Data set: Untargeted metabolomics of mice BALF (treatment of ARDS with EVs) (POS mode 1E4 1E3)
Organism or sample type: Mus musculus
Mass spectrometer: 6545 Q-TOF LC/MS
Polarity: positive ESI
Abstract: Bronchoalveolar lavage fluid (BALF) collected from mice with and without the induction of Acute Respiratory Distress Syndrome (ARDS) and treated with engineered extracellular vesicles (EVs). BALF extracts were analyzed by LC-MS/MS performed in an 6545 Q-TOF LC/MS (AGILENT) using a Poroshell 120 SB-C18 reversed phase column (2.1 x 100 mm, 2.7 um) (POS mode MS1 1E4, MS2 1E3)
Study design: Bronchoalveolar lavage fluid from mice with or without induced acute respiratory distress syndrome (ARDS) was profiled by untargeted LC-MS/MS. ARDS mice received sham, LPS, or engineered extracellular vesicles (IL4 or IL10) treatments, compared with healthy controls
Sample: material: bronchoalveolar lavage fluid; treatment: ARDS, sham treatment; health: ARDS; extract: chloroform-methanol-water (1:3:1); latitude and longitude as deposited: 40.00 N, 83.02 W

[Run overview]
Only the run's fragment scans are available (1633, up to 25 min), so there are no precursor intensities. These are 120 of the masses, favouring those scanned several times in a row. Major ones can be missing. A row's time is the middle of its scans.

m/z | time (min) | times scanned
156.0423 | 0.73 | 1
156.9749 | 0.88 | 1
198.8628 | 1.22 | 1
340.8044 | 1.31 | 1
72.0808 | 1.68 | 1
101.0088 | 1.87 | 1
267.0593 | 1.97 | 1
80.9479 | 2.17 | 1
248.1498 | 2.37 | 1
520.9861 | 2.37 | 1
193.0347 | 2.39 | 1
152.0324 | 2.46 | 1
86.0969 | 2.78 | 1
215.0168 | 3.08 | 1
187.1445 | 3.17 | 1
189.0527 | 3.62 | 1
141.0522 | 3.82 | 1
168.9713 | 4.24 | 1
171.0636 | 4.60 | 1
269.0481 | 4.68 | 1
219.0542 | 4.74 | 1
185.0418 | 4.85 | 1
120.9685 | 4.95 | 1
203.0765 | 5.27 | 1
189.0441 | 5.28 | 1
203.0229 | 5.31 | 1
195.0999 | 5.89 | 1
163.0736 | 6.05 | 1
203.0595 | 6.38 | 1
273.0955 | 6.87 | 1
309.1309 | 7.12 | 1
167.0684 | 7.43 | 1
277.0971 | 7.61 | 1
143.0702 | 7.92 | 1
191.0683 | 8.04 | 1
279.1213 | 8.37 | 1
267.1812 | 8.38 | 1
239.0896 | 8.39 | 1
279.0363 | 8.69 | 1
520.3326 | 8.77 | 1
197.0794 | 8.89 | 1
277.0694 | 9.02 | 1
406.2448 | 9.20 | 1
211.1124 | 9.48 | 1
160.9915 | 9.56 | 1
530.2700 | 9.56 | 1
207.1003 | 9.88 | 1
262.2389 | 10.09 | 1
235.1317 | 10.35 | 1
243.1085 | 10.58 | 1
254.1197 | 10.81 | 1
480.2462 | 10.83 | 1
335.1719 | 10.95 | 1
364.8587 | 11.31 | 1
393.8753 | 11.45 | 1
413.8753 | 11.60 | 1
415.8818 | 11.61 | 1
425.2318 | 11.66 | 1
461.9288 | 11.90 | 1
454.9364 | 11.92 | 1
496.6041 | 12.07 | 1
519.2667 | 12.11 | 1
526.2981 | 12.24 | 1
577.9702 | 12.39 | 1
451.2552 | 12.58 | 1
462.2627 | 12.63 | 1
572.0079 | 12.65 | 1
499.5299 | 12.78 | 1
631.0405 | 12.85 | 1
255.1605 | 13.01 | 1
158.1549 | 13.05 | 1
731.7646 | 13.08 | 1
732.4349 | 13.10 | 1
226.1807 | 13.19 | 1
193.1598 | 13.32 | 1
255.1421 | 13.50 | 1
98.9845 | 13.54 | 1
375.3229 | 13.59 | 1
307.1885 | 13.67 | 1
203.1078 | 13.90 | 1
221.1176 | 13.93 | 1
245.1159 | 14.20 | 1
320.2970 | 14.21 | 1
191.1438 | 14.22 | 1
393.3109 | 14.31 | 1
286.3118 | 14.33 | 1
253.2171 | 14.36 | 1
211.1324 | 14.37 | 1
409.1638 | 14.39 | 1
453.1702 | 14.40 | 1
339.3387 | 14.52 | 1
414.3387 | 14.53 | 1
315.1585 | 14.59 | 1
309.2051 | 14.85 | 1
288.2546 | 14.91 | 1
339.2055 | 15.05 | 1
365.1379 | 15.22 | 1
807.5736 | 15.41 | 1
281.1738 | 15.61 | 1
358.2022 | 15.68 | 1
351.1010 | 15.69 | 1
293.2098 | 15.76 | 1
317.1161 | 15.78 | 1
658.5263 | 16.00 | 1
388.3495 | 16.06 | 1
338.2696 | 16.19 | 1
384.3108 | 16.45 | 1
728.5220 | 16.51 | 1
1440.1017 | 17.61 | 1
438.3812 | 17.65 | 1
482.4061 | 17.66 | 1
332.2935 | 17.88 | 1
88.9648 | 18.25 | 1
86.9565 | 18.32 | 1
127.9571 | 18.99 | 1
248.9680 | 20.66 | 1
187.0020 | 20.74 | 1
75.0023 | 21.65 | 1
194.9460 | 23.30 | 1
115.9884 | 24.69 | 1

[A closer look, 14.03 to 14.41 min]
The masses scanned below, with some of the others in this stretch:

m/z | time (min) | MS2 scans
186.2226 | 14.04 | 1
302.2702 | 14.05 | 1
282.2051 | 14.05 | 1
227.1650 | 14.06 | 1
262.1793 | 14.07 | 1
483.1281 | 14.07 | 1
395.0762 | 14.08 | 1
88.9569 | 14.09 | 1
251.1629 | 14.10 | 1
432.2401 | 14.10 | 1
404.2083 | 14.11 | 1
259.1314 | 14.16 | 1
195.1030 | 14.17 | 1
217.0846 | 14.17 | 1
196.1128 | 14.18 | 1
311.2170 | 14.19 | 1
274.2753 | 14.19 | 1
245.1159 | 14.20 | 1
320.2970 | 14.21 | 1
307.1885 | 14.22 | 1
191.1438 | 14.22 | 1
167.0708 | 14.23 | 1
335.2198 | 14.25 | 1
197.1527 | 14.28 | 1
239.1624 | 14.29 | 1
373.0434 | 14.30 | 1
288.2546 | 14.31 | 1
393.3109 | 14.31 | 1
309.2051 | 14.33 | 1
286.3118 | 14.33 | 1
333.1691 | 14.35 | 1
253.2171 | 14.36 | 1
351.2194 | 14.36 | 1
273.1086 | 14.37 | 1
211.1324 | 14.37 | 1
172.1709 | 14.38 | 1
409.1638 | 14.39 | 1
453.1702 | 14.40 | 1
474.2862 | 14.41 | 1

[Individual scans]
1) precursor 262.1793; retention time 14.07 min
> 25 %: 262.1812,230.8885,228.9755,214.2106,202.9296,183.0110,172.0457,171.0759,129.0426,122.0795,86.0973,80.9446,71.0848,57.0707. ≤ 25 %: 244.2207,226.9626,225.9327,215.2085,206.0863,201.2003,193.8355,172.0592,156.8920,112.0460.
Unknown.

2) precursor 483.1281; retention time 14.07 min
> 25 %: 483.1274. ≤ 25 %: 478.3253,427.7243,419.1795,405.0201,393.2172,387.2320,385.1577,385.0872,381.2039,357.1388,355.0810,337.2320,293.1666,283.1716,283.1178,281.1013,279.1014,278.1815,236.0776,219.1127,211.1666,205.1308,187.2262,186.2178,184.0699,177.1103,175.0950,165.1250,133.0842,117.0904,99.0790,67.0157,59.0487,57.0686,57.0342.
Unassigned.

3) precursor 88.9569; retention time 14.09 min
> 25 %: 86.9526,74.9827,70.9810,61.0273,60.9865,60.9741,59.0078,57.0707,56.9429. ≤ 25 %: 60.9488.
Likely inorganic or metal-containing ion. Confidence 0.80.

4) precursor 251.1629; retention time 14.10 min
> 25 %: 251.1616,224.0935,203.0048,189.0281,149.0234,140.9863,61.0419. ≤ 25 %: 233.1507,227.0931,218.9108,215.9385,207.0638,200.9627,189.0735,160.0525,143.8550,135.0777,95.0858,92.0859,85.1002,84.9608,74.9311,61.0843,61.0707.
Neutral losses: H2O to 233.1507.

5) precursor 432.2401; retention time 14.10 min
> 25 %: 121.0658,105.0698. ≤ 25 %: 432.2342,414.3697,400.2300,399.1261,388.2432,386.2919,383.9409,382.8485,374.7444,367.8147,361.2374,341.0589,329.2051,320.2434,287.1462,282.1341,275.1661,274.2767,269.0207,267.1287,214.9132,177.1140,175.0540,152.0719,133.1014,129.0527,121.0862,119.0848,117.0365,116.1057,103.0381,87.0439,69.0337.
Tentative composition C25H30N5O2+. Confidence 0.63.
Assigned peaks: 432.2342: C25H30N5O2+ (precursor); 282.1341: C15H16N5O+ (loss of C10H14O); 133.1014: C10H13+; 121.0658: C8H9O+; 119.0848: C9H11+; 105.0698: C8H9+; 87.0439: C4H7O2+; 69.0337: C4H5O+

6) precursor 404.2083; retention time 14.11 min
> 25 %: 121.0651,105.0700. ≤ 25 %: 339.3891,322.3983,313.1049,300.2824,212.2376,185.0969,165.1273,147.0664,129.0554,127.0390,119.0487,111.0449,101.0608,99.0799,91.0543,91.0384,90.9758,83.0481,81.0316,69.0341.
Composition C22H30NO6+; not identified further. Confidence 1.00.
Assigned peaks: 129.0554: C6H9O3+; 127.0390: C6H7O3+; 121.0651: C8H9O+; 111.0449: C6H7O2+; 105.0700: C8H9+; 69.0341: C4H5O+

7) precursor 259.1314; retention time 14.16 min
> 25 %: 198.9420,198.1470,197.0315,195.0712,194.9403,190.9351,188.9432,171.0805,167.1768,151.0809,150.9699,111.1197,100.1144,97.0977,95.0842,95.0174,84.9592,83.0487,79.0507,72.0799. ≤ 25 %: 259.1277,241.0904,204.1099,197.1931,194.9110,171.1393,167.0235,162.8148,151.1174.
Tentative composition C14H20NaO3+. Another ion of the same compound would help confirm this. Some main peaks are unassigned, so the spectrum may be mixed.

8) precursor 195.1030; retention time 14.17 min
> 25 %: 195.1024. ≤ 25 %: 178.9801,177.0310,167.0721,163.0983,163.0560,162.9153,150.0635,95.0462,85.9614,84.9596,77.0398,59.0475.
Likely formula C11H14O3 ([M+H]+, ion C11H15O3+).

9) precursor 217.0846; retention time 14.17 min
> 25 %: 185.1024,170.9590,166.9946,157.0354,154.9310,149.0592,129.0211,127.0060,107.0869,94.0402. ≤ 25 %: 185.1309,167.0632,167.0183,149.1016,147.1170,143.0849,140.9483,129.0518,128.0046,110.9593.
Comes out with scan 8, and the two masses fit one molecule, C11H14O3, as [M+H]+ there and [M+Na]+ here. So this ion is probably C11H14NaO3+.

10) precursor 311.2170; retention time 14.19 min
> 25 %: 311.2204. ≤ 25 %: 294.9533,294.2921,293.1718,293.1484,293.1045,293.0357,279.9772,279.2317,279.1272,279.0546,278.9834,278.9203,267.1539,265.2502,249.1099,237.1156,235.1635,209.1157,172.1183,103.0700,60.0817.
No annotation.

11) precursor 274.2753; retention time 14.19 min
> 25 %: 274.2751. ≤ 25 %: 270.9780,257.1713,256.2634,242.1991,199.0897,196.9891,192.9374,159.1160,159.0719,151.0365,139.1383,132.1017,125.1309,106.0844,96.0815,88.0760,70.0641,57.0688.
Tentatively Lauryldiethanolamine, CCCCCCCCCCCCN(CCO)CCO or a related isomer (C16H35NO2, [M+H]+).

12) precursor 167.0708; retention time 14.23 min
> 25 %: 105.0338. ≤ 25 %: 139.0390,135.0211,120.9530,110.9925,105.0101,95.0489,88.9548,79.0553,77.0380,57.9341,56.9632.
Tentatively 2-Hydroxyethyl benzoate, O=C(OCCO)c1ccccc1 or a related isomer (C9H10O3, [M+H]+). Confidence 0.51.
Assigned peaks: 105.0338: C7H5O+ (loss of C2H6O2); 95.0489: C6H7O+ (loss of C3H4O2); 77.0380: C6H5+ (loss of C3H6O3)
Possible structures for C9H10O3 [M+H]+ (probability): 2-Hydroxyethyl benzoate, O=C(OCCO)c1ccccc1, p=0.43; other, p=0.57

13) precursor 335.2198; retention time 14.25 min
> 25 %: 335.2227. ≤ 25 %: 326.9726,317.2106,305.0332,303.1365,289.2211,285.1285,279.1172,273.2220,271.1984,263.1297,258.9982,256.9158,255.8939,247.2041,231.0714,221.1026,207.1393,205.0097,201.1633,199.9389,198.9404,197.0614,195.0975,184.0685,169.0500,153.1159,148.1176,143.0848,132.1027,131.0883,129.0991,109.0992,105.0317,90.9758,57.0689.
Not annotated.

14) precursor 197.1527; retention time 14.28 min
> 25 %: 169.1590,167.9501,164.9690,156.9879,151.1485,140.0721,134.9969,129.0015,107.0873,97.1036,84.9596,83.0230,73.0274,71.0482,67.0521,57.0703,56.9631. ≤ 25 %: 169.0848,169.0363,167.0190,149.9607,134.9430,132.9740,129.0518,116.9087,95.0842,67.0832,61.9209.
Tentative composition C12H21O2+. This scan alone may not settle the call. Some main peaks are unassigned, so the spectrum may be mixed.

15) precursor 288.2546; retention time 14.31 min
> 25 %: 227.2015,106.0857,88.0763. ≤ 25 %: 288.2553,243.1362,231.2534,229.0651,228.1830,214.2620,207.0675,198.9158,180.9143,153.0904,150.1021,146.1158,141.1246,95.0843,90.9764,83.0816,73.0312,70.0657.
Tentatively Lauryl diethanolamide, CCCCCCCCCCCC(=O)N(CCO)CCO or a related isomer (C16H33NO3, [M+H]+). Confidence 0.54. Class: Fatty Acyls. This scan alone may not settle the call.
Assigned peaks: 288.2553: C16H34NO3+ (precursor); 227.2015: C14H27O2+ (loss of C2H7NO); 106.0857: C4H12NO2+ (loss of C12H22O); 88.0763: C4H10NO+; 70.0657: C4H8N+

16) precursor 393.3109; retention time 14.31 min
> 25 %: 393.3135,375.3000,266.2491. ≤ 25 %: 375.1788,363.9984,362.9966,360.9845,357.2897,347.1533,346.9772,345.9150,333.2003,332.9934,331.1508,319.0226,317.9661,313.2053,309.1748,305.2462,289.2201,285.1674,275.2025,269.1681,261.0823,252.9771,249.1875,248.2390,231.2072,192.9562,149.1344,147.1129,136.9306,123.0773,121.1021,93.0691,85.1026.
Likely formula C23H40N2O3 ([M+H]+, ion C23H41N2O3+). Confidence 0.71.
Assigned peaks: 393.3135: C23H41N2O3+ (precursor); 375.3000: C23H39N2O2+ (loss of H2O); 357.2897: C23H37N2O+ (loss of 2 H2O); 266.2491: C17H32NO+ (loss of C6H9NO2); 147.1129: C6H15N2O2+; 121.1021: C9H13+

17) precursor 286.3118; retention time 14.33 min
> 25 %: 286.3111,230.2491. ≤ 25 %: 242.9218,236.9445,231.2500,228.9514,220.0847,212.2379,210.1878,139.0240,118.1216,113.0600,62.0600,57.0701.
Likely formula C18H39NO ([M+H]+, ion C18H40NO+). Confidence 0.92.
Assigned peaks: 286.3111: C18H40NO+ (precursor); 230.2491: C14H32NO+ (loss of C4H8); 212.2379: C14H30N+ (loss of C4H10O); 62.0600: C2H8NO+; 57.0701: C4H9+

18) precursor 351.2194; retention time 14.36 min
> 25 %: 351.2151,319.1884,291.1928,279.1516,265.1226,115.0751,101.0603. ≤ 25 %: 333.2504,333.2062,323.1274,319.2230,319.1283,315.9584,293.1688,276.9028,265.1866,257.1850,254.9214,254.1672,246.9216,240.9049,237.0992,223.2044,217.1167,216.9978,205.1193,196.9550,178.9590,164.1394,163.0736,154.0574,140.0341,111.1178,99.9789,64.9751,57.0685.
Tentative composition C20H31O5+. The call may need more than this one scan.

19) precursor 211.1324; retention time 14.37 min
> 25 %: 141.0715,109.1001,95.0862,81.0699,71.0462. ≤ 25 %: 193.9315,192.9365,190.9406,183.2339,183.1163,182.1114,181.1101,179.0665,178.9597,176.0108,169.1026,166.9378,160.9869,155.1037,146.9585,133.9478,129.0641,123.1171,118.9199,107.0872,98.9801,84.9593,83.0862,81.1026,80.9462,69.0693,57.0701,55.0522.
Ranked ion formulas (unconfirmed): C12H19O3+ 0.14.

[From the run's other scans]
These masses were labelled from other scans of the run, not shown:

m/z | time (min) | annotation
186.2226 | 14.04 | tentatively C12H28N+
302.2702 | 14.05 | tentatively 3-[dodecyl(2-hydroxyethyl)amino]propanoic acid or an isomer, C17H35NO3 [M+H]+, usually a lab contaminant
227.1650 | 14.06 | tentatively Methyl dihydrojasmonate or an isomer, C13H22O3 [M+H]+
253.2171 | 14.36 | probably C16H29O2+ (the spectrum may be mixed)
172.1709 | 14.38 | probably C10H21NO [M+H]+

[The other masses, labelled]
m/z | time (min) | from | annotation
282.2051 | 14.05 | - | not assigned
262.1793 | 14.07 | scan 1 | not assigned
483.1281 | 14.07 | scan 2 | not assigned
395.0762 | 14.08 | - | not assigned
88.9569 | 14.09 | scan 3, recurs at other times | probably an inorganic or metal-containing ion (perhaps background, or a peak's tail)
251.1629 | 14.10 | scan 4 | not assigned
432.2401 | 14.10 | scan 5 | tentatively C25H30N5O2+
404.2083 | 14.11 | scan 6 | C22H30NO6+
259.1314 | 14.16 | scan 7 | tentatively C14H20NaO3+ (the spectrum may be mixed)
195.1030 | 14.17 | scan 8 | probably C11H14O3 [M+H]+
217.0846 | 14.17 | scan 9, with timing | probably [M+Na]+ of the molecule that gives 195.1030 (C11H14O3)
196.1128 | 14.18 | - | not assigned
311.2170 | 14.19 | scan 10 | not assigned
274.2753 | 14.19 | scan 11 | tentatively Lauryldiethanolamine or an isomer, C16H35NO2 [M+H]+, usually a lab contaminant
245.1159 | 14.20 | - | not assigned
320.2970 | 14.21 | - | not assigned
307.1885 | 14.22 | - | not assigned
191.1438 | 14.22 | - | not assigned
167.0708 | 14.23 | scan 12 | tentatively 2-Hydroxyethyl benzoate or an isomer, C9H10O3 [M+H]+, usually a lab contaminant
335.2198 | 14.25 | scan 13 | not assigned
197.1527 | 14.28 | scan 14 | tentatively C12H21O2+ (the spectrum may be mixed)
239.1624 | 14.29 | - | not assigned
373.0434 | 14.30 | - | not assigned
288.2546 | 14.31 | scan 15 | tentatively Lauryl diethanolamide or an isomer, C16H33NO3 [M+H]+, usually a lab contaminant
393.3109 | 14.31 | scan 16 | probably C23H40N2O3 [M+H]+
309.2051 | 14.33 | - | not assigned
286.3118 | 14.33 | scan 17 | probably C18H39NO [M+H]+
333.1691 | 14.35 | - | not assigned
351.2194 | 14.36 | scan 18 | tentatively C20H31O5+
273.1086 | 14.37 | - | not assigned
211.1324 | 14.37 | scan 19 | not assigned
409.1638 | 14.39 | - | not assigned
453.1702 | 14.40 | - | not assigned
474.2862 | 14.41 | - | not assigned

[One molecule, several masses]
- At 14.17 min, 2 masses probably come from one molecule, C11H14O3: 195.1030 [M+H]+ and 217.0846 [M+Na]+.